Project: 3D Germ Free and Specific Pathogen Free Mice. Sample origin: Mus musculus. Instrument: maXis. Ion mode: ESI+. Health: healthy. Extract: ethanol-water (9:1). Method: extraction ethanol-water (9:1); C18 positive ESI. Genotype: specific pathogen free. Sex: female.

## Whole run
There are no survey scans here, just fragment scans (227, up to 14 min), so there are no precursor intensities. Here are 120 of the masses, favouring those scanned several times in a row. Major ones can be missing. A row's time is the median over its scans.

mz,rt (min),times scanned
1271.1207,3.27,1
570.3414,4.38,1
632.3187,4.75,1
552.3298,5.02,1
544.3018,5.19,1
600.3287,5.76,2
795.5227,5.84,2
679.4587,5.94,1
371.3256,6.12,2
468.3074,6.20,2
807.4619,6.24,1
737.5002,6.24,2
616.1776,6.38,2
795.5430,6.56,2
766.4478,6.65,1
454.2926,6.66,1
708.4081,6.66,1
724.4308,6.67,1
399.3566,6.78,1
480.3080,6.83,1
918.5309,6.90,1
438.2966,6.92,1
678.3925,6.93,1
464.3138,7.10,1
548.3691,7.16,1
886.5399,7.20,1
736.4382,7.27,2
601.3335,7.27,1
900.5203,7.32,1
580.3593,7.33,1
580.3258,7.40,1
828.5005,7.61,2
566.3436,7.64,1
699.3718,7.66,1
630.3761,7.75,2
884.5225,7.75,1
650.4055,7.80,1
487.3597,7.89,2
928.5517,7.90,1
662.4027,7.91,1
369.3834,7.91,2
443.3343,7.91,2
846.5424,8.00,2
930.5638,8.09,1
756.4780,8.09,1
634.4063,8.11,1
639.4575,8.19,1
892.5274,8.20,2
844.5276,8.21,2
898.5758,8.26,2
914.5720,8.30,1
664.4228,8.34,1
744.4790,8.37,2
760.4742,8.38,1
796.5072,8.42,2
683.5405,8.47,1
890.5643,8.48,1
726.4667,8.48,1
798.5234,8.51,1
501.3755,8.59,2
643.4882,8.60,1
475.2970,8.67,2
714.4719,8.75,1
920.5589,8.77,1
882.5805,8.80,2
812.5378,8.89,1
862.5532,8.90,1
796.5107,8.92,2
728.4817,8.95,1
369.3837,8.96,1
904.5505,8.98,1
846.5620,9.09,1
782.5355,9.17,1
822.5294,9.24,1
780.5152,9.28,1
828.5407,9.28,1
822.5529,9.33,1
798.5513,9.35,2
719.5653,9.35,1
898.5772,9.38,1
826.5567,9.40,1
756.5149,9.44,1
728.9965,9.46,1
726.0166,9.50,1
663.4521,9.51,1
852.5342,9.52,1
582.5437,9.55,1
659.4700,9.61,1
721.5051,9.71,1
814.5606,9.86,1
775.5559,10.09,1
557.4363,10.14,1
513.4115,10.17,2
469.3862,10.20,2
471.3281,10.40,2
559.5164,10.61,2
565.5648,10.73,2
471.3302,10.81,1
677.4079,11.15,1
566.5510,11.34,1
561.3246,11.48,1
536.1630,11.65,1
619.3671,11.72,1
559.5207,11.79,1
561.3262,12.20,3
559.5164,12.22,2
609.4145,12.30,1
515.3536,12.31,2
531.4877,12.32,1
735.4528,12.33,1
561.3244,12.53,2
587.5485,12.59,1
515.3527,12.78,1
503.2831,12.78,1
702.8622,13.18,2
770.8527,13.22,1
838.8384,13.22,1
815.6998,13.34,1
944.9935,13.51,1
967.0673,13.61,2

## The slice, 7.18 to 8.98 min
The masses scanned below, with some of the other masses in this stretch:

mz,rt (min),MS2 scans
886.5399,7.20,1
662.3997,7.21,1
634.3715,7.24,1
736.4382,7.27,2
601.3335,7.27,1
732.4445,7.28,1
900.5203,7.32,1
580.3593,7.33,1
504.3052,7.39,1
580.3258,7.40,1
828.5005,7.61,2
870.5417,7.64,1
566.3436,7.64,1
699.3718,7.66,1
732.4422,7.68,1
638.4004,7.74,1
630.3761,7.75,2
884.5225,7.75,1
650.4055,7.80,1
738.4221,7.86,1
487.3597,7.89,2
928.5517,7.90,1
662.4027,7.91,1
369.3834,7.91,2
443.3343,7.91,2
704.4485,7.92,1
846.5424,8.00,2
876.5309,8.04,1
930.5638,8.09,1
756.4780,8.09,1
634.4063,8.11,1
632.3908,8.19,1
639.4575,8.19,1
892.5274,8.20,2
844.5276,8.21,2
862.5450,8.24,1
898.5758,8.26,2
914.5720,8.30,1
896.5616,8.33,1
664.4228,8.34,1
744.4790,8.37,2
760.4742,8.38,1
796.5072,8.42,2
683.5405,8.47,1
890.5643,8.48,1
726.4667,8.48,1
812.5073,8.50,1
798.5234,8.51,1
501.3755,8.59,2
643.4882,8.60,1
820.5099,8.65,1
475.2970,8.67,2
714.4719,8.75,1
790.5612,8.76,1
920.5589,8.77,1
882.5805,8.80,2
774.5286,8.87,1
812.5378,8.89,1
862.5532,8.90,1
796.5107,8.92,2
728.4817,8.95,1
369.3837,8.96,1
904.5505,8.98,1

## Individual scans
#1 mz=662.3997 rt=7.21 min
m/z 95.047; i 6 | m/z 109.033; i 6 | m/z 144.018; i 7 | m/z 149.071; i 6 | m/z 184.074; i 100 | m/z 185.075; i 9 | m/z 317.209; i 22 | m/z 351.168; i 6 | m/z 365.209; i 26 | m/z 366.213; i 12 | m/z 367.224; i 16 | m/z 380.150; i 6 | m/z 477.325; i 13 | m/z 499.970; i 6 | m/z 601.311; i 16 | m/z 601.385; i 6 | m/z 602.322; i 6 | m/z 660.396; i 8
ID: Best ion formula, uncertain: C33H61NO10P+. A better scan would help confirm this. Confidence 0.77.
Assigned peaks: 601.385 C32H58O8P+ loss of CH3NO2; 477.325 C31H43NO3+•; 367.224 C17H36O6P+; 365.209 C17H34O6P+

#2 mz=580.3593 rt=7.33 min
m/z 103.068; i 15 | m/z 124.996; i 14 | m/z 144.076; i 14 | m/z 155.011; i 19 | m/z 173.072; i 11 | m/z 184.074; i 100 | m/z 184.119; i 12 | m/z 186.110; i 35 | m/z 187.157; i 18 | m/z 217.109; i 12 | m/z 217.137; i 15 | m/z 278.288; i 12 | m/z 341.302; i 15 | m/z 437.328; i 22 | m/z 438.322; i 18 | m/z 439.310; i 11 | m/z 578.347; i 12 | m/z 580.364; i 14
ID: Best ion formula, uncertain: C28H55NO9P+. Confidence 0.57.
Assigned peaks: 580.364 C28H55NO9P+ (precursor); 438.322 C25H44NO5+; 437.328 C26H45O5+; 217.109 C13H15NO2+•; 155.011 C3H8O5P+

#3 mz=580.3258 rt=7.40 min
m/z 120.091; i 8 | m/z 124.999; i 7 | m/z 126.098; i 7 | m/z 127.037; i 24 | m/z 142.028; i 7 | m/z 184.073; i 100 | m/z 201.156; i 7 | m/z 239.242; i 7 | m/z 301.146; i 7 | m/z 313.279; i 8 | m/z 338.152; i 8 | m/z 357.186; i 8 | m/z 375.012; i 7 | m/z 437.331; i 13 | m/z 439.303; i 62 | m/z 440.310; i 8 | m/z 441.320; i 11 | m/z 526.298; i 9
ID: Formula candidates: C29H51NNaO7S+ 0.09. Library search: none.

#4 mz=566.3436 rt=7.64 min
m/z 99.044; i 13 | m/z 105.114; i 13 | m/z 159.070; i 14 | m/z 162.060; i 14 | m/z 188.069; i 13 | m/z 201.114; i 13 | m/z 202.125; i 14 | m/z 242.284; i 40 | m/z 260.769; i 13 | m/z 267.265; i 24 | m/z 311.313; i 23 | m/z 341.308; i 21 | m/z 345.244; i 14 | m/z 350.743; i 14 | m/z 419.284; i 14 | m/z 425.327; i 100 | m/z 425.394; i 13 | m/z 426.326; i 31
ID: Neutral losses: C2H8NO4P to 425.327. No formula scored well. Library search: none.

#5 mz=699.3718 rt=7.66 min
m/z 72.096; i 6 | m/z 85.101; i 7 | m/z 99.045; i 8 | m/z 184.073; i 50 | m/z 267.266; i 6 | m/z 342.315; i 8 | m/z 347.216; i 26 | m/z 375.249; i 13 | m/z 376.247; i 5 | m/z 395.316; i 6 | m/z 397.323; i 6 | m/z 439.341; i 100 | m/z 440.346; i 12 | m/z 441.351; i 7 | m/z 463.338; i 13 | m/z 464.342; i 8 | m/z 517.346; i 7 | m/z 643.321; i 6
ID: By mass alone: 99.045 C5H7O2+, 85.101 C6H13+. Formula candidates: C38H50F3N4O5+ 0.39; C41H49F2N4O4+ 0.34. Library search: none.

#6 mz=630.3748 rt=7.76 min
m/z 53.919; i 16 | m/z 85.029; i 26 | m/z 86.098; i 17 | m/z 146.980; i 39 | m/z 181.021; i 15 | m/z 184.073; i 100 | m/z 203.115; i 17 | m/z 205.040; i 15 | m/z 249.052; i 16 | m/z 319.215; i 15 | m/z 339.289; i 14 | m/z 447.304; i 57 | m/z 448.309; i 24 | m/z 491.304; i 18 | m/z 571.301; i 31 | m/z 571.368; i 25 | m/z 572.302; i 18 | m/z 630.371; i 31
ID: Best ion formula, uncertain: C30H58NNaO9P+. This ion alone may not settle the call. Confidence 0.71.
Assigned peaks: 630.371 C30H58NNaO9P+ (precursor); 571.301 C27H49NaO9P+ loss of C3H9N; 447.304 C27H44O3P+; 339.289 C21H39O3+; 146.980 C3HNO6+•

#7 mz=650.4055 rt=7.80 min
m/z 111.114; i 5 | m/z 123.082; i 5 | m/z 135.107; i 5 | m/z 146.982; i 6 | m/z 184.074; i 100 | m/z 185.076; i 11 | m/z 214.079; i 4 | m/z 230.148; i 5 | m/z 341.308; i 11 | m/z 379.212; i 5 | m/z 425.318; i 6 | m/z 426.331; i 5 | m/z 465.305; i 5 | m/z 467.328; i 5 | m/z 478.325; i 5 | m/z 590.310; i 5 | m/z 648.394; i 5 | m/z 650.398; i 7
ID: Best ion formula, uncertain: C32H61NO10P+. A better scan would help confirm this. Confidence 0.67.
Assigned peaks: 467.328 C27H48O4P+; 425.318 C25H46O3P+; 341.308 C24H39N+•

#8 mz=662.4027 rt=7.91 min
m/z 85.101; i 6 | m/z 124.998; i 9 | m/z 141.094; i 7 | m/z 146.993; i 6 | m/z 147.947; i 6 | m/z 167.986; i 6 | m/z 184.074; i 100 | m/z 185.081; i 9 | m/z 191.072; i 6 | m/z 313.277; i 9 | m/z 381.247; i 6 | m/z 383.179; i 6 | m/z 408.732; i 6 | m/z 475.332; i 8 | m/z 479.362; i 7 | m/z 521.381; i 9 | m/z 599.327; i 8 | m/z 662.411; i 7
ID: Best ion formula, uncertain: C33H61NO10P+. Confidence 0.57.
Assigned peaks: 521.381 C31H53O6+; 479.362 C29H52O3P+; 185.081 C9H13O4+; 146.993 C4H3O6+; 85.101 C6H13+

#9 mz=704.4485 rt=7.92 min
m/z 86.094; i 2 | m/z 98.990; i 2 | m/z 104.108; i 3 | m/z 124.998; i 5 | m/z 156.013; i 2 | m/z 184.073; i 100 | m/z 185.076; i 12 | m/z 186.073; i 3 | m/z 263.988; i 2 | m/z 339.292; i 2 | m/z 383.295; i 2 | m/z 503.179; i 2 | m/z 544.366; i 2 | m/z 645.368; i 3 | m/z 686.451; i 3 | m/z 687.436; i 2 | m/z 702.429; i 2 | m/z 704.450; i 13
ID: Best ion formula, uncertain: C36H67NO10P+. A better scan would help confirm this. Confidence 0.76.

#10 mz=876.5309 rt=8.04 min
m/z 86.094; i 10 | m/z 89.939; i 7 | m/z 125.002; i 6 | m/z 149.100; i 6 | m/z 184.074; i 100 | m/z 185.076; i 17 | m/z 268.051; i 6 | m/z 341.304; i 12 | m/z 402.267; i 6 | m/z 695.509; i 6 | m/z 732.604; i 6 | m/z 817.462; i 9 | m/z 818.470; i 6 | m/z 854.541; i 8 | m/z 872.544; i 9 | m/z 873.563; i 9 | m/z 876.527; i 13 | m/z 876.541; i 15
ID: Best ion formula, uncertain: C46H80NNaO11P+. This ion alone may not settle the call. Confidence 0.78.
Assigned peaks: 876.541 C46H80NNaO11P+ (precursor); 876.527 C46H80NNaO11P+ (precursor); 817.462 C43H71NaO11P+ loss of C3H9N; 341.304 C21H41O3+

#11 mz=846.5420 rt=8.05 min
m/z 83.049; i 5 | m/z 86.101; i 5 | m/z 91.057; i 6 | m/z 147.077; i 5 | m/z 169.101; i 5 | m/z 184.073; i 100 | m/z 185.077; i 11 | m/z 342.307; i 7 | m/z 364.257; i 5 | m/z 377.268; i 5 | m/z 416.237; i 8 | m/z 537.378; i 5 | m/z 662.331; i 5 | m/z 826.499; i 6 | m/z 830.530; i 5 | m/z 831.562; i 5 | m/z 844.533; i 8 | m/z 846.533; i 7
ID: Best ion formula, uncertain: C44H81NO12P+. A better scan would help confirm this. Confidence 0.74.
Assigned peaks: 662.331 C31H53NO12P+; 537.378 C31H53O7+; 377.268 C23H37O4+; 169.101 C13H13+; 83.049 C5H7O+

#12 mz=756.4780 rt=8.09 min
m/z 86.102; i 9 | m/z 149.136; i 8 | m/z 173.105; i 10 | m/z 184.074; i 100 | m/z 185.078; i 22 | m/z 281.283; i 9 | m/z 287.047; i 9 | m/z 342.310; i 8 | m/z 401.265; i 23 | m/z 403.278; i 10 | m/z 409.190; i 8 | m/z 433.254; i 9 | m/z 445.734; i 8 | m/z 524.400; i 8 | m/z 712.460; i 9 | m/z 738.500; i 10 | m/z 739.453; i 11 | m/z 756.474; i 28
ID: Tentatively the lipid PS 34:4 (C40H70NO10P, [M+H]+). Confidence 0.57.
Assigned peaks: 756.474 C40H71NO10P+ (precursor); 739.453 C40H68O10P+ loss of NH3; 433.254 C18H42O9P+; 401.265 C18H42O7P+; 287.047 C15H12O4P+; 281.283 C19H37O+

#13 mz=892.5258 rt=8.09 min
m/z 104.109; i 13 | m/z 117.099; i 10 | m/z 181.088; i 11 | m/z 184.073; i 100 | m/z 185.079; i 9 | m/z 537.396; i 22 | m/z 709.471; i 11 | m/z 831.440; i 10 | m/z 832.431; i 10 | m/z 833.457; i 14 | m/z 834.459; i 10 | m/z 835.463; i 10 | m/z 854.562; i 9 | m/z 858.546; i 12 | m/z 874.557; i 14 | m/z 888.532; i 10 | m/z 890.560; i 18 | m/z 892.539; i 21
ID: Best ion formula, uncertain: C46H80NNaO12P+. This ion alone may not settle the call. Confidence 0.83.
Assigned peaks: 892.539 C46H80NNaO12P+ (precursor); 835.463 C42H71NNaO12P+•; 833.457 C43H71NaO12P+ loss of C3H9N; 537.396 C35H53O4+; 181.088 C13H11N+•

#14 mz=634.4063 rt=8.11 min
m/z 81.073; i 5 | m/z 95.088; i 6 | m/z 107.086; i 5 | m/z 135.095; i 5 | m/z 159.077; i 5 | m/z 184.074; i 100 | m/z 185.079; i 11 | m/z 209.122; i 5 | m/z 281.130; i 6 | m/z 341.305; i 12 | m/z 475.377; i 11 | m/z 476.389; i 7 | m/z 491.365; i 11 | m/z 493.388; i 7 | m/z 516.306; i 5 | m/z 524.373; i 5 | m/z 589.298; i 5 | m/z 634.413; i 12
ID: Best ion formula, uncertain: C32H61NO9P+. Confidence 0.78.
Assigned peaks: 634.413 C32H61NO9P+ (precursor); 524.373 C26H55NO7P+; 516.306 C26H47NO7P+; 493.388 C30H53O5+; 491.365 C30H52O3P+; 476.389 C26H55NO4P+; 475.377 C30H51O4+; 341.305 C21H41O3+; 281.130 C15H22O3P+; 107.086 C8H11+

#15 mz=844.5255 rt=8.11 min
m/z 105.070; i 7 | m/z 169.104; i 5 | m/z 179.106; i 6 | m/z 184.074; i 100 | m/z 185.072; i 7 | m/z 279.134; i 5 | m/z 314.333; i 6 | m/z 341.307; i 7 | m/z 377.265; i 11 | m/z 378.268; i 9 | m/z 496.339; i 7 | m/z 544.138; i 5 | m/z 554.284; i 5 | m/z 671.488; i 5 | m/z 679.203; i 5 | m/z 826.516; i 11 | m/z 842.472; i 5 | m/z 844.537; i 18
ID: Neutral losses: H2O to 826.516. By mass alone: 105.070 C8H9+. No formula scored well. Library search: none.

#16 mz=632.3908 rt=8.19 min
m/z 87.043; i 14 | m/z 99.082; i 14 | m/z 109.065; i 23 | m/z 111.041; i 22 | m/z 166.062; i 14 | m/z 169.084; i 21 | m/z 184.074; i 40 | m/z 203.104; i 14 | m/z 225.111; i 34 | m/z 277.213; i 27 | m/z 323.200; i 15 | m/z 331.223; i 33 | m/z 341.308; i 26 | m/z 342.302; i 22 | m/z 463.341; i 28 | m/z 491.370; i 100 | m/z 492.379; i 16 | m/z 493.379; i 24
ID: Neutral losses: C2H8NO4P to 491.370. By mass alone: 109.065 C7H9O+. No formula scored well. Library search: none.

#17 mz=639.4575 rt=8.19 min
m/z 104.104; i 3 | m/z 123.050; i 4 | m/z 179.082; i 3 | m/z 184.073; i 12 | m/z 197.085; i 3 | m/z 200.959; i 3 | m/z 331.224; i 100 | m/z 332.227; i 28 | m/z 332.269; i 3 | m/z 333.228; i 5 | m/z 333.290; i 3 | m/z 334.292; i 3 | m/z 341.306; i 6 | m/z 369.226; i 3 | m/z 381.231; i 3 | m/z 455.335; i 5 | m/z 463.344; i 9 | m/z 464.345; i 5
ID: Best ion formula, uncertain: C38H64NaO6+. Confidence 0.54.
Assigned peaks: 463.344 C28H47O5+; 341.306 C21H41O3+; 331.224 C19H32NaO3+

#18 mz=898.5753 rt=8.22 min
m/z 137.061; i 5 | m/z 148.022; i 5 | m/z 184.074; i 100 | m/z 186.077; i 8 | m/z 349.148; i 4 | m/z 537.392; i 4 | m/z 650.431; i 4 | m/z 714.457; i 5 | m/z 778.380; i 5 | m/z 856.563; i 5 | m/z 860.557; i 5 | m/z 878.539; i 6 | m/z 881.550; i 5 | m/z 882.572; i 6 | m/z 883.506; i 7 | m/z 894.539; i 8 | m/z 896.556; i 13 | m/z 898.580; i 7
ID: Best ion formula, uncertain: C48H85NO12P+. A better scan would help confirm this. Confidence 0.79.
Assigned peaks: 898.580 C48H85NO12P+ (precursor); 881.550 C48H82O12P+ loss of NH3; 714.457 C34H69NO12P+; 349.148 C15H25O9+

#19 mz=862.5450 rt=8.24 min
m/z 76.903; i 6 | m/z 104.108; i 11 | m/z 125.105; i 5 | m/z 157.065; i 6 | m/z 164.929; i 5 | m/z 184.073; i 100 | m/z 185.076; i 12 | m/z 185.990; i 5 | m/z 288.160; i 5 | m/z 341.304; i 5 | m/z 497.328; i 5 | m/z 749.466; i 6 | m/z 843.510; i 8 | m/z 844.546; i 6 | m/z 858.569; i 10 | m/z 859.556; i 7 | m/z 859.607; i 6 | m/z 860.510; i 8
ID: Best ion formula, uncertain: C44H81NO13P+. A better scan would help confirm this. Confidence 0.80.
Assigned peaks: 341.304 C21H41O3+; 288.160 C17H22NO3+; 157.065 C11H9O+

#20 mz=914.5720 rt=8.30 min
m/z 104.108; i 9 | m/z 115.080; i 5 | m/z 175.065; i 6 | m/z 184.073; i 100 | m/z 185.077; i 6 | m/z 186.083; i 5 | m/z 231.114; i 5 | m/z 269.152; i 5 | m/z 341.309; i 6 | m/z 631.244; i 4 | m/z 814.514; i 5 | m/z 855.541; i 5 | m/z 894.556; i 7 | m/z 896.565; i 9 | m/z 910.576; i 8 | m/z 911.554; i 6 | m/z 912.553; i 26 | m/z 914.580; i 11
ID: Likely formula C48H84NO13P ([M+H]+, ion C48H85NO13P+). Confidence 0.78.
Assigned peaks: 914.580 C48H85NO13P+ (precursor); 896.565 C48H83NO12P+ loss of H2O; 855.541 C46H80O12P+ loss of C2H5NO; 231.114 C11H20O3P+; 104.108 C5H14NO+
Chance of each structure for C48H84NO13P [M+H]+: CCCCCC(O)C=CC1OC(O)CC(O)C1CC=CCCCC(=O)OCC(COP(=O)([O-])OCC[N+](C)(C)C)OC(=O)CCCCCCCCCCc1oc(CCC)c(C)c1C: 0.09; CCCCCC(O)C=CC1OC(O)CC(O)C1CC=CCCCC(=O)OC(COC(=O)CCCCCCCCCCc1oc(CCC)c(C)c1C)COP(=O)([O-])OCC[N+](C)(C)C: 0.09; CCCCCc1oc(CCCCCCCCC(=O)OCC(COP(=O)([O-])OCC[N+](C)(C)C)OC(=O)CCCC=CCC2C(O)CC(O)OC2C=CC(O)CCCCC)c(C)c1C: 0.05; CCCCCc1oc(CCCCCCCCC(=O)OC(COC(=O)CCCC=CCC2C(O)CC(O)OC2C=CC(O)CCCCC)COP(=O)([O-])OCC[N+](C)(C)C)c(C)c1C: 0.03; CCCCCC(O)C=CC1C(O)CC(O)C1CC(=O)CCCCC(=O)OC(COC(=O)CCCCCCCCCCc1oc(CCC)c(C)c1C)COP(=O)([O-])OCC[N+](C)(C)C: 0.03; other: 0.71

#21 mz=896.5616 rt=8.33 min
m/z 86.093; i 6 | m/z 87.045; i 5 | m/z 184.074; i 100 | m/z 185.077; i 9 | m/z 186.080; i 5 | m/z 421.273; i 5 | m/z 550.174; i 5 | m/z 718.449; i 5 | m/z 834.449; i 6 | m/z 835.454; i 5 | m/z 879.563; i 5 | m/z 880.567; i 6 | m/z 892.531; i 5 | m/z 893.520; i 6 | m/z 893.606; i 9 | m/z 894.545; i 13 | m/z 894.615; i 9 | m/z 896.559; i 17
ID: Elutes with scan 20, and together they fit one molecule, C48H84NO13P, as [M+H]+ there and [M+H-H2O]+ here. That would make the ion C48H83NO12P+.
Assigned peaks: 896.559 C48H83NO12P+ (precursor); 87.045 C4H7O2+

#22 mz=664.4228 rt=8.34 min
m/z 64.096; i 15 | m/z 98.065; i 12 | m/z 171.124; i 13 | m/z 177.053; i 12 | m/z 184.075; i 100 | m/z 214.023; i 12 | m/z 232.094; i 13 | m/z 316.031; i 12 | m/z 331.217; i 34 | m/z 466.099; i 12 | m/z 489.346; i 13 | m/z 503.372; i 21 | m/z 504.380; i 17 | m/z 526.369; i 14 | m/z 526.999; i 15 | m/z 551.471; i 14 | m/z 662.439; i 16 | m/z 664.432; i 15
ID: By mass alone: 171.124 C7H15N4O+. No formula scored well. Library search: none.

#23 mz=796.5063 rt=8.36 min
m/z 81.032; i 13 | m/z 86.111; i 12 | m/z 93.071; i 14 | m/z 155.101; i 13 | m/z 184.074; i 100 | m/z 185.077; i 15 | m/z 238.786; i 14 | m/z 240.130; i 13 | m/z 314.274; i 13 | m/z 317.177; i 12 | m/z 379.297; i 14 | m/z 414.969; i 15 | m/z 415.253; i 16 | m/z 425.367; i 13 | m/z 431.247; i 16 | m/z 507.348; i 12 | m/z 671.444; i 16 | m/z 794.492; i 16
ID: Best ion formula, uncertain: C43H75NO10P+. A better scan would help confirm this.

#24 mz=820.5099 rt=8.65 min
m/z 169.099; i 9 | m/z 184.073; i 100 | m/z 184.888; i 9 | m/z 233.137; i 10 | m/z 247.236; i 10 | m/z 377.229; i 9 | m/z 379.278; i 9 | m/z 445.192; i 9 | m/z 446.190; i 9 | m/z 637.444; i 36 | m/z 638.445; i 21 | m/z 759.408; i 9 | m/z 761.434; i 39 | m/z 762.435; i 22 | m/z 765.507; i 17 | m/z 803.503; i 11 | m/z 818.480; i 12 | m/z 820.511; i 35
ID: Best ion formula, uncertain: C43H76NNaO10P+. This ion alone may not settle the call. Confidence 0.80.
Assigned peaks: 820.511 C43H76NNaO10P+ (precursor); 803.503 C43H75NNaO9P+•; 762.435 C39H66NNaO10P+ loss of C4H10; 761.434 C40H67NaO10P+ loss of C3H9N; 377.229 C20H34NaO5+

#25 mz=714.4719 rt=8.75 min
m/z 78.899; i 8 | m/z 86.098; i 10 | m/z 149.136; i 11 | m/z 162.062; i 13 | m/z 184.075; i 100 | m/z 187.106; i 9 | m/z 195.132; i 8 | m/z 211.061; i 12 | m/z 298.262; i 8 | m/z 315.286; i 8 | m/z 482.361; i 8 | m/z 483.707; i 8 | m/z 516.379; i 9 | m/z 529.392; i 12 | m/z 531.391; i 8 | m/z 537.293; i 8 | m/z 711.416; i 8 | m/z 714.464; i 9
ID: Best ion formula, uncertain: C38H69NO9P+. A better scan would help confirm this. Confidence 0.54.
Assigned peaks: 714.464 C38H69NO9P+ (precursor); 516.379 C28H55NO5P+; 482.361 C24H53NO6P+

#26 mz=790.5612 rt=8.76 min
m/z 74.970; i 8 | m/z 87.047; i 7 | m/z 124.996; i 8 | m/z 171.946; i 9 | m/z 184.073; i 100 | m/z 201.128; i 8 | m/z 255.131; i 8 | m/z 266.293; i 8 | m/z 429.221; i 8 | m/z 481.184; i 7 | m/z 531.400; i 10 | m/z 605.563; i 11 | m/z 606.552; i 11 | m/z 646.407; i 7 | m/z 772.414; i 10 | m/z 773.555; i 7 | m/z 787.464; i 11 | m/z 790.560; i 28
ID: Best ion formula, uncertain: C42H81NO10P+. Confidence 0.66.
Assigned peaks: 790.560 C42H81NO10P+ (precursor); 646.407 C33H61NO9P+; 605.563 C36H78O4P+; 201.128 C14H17O+

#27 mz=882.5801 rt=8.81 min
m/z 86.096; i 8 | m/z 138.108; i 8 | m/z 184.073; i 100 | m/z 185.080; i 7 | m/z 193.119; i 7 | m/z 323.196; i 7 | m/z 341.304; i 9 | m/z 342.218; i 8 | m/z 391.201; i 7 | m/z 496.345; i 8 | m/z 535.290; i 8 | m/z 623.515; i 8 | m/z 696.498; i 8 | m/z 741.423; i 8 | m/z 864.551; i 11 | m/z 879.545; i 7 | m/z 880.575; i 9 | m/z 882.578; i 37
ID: Best ion formula, uncertain: C48H85NO11P+. A better scan would help confirm this. Confidence 0.84.
Assigned peaks: 864.551 C48H81O11P+•; 696.498 C39H71NO7P+; 496.345 C31H46NO4+; 391.201 C22H32O4P+; 342.218 C18H33NO3P+; 341.304 C21H41O3+; 185.080 C9H13O4+; 86.096 C5H12N+

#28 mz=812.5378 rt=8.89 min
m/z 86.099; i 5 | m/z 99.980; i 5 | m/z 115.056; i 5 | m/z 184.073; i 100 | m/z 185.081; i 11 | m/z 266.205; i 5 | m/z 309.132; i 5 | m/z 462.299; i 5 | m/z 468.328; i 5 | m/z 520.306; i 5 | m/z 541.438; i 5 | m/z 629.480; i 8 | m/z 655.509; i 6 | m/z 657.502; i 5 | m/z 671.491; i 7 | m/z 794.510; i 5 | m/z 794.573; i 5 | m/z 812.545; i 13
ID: Tentatively the lipid PS 38:4 (C44H78NO10P, [M+H]+). A better scan would help confirm this. Confidence 0.60.
Assigned peaks: 812.545 C44H79NO10P+ (precursor); 671.491 C41H67O7+; 657.502 C41H70O4P+; 629.480 C39H65O6+; 541.438 C32H62O4P+; 520.306 C25H47NO8P+; 462.299 C23H45NO6P+; 309.132 C16H21O6+; 185.081 C9H13O4+

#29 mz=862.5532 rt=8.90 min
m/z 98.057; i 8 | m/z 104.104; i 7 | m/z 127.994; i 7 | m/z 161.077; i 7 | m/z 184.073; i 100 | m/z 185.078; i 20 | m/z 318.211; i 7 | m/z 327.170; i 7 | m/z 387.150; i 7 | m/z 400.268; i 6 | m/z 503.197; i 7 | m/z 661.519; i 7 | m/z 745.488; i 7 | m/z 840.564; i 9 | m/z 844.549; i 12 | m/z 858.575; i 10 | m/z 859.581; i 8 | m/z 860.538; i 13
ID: Tentatively the lipid PC 40:8;O2 (C48H80NO10P, [M+H]+). A better scan would help confirm this. Confidence 0.68.
Assigned peaks: 844.549 C48H79NO9P+ loss of H2O; 400.268 C21H38NO6+; 327.170 C17H28O4P+

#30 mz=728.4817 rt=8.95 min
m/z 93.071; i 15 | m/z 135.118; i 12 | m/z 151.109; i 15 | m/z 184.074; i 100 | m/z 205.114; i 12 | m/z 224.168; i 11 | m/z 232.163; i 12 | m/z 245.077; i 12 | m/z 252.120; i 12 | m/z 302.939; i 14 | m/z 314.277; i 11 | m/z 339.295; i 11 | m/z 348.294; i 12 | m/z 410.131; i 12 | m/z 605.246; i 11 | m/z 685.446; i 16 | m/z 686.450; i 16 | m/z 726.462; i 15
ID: Best ion formula, uncertain: C39H71NO9P+. A better scan would help confirm this. Confidence 0.71.
Assigned peaks: 686.450 C37H67O9P+•; 685.446 C37H66O9P+ loss of C2H5N; 245.077 C7H18O7P+

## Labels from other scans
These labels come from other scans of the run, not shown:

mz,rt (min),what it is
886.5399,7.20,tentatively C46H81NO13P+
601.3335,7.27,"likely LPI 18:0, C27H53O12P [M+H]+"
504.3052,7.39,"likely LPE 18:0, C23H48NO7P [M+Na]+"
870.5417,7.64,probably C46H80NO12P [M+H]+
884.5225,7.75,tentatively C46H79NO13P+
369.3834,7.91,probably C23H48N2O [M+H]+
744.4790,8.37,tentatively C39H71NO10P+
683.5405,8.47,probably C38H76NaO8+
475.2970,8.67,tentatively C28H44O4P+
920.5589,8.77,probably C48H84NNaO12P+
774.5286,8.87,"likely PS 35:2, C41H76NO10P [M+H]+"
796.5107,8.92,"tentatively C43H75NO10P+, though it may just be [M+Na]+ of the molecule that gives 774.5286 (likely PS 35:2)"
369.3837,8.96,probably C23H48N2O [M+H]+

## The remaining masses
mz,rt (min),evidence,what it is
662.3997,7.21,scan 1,tentatively C33H61NO10P+
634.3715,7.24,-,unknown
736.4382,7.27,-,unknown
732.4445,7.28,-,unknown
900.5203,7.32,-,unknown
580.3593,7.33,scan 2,tentatively C28H55NO9P+
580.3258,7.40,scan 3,unknown
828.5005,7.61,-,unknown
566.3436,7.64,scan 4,unknown
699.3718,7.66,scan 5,unknown
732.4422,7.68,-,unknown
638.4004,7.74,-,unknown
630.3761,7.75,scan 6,tentatively C30H58NNaO9P+
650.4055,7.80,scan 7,tentatively C32H61NO10P+
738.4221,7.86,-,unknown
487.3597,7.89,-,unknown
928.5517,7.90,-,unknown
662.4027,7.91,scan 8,tentatively C33H61NO10P+
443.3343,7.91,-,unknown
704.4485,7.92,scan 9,tentatively C36H67NO10P+
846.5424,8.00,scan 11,tentatively C44H81NO12P+
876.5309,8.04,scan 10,tentatively C46H80NNaO11P+
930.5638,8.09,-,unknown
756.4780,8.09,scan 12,"tentatively PS 34:4, C40H70NO10P [M+H]+"
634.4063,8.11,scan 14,tentatively C32H61NO9P+
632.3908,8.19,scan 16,unknown
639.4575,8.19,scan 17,tentatively C38H64NaO6+
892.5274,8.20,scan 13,tentatively C46H80NNaO12P+
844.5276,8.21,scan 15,unknown
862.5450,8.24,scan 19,tentatively C44H81NO13P+
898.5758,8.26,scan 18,tentatively C48H85NO12P+
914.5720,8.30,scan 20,probably C48H84NO13P [M+H]+
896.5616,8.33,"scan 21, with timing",probably [M+H-H2O]+ of the molecule that gives 914.5720 (C48H84NO13P)
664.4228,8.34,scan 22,unknown
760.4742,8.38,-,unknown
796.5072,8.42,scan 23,tentatively C43H75NO10P+
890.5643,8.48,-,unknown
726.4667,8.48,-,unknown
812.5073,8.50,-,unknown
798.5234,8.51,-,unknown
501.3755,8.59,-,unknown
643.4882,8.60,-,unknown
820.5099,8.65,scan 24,tentatively C43H76NNaO10P+
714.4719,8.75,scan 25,tentatively C38H69NO9P+
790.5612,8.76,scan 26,tentatively C42H81NO10P+
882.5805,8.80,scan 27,tentatively C48H85NO11P+
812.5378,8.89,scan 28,"tentatively PS 38:4, C44H78NO10P [M+H]+"
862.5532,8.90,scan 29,"tentatively PC 40:8;O2, C48H80NO10P [M+H]+"
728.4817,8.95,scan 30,tentatively C39H71NO9P+
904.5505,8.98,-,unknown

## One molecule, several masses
- At 8.30 min, 2 masses probably come from one molecule, C48H84NO13P: 914.5720 [M+H]+ and 896.5616 [M+H-H2O]+.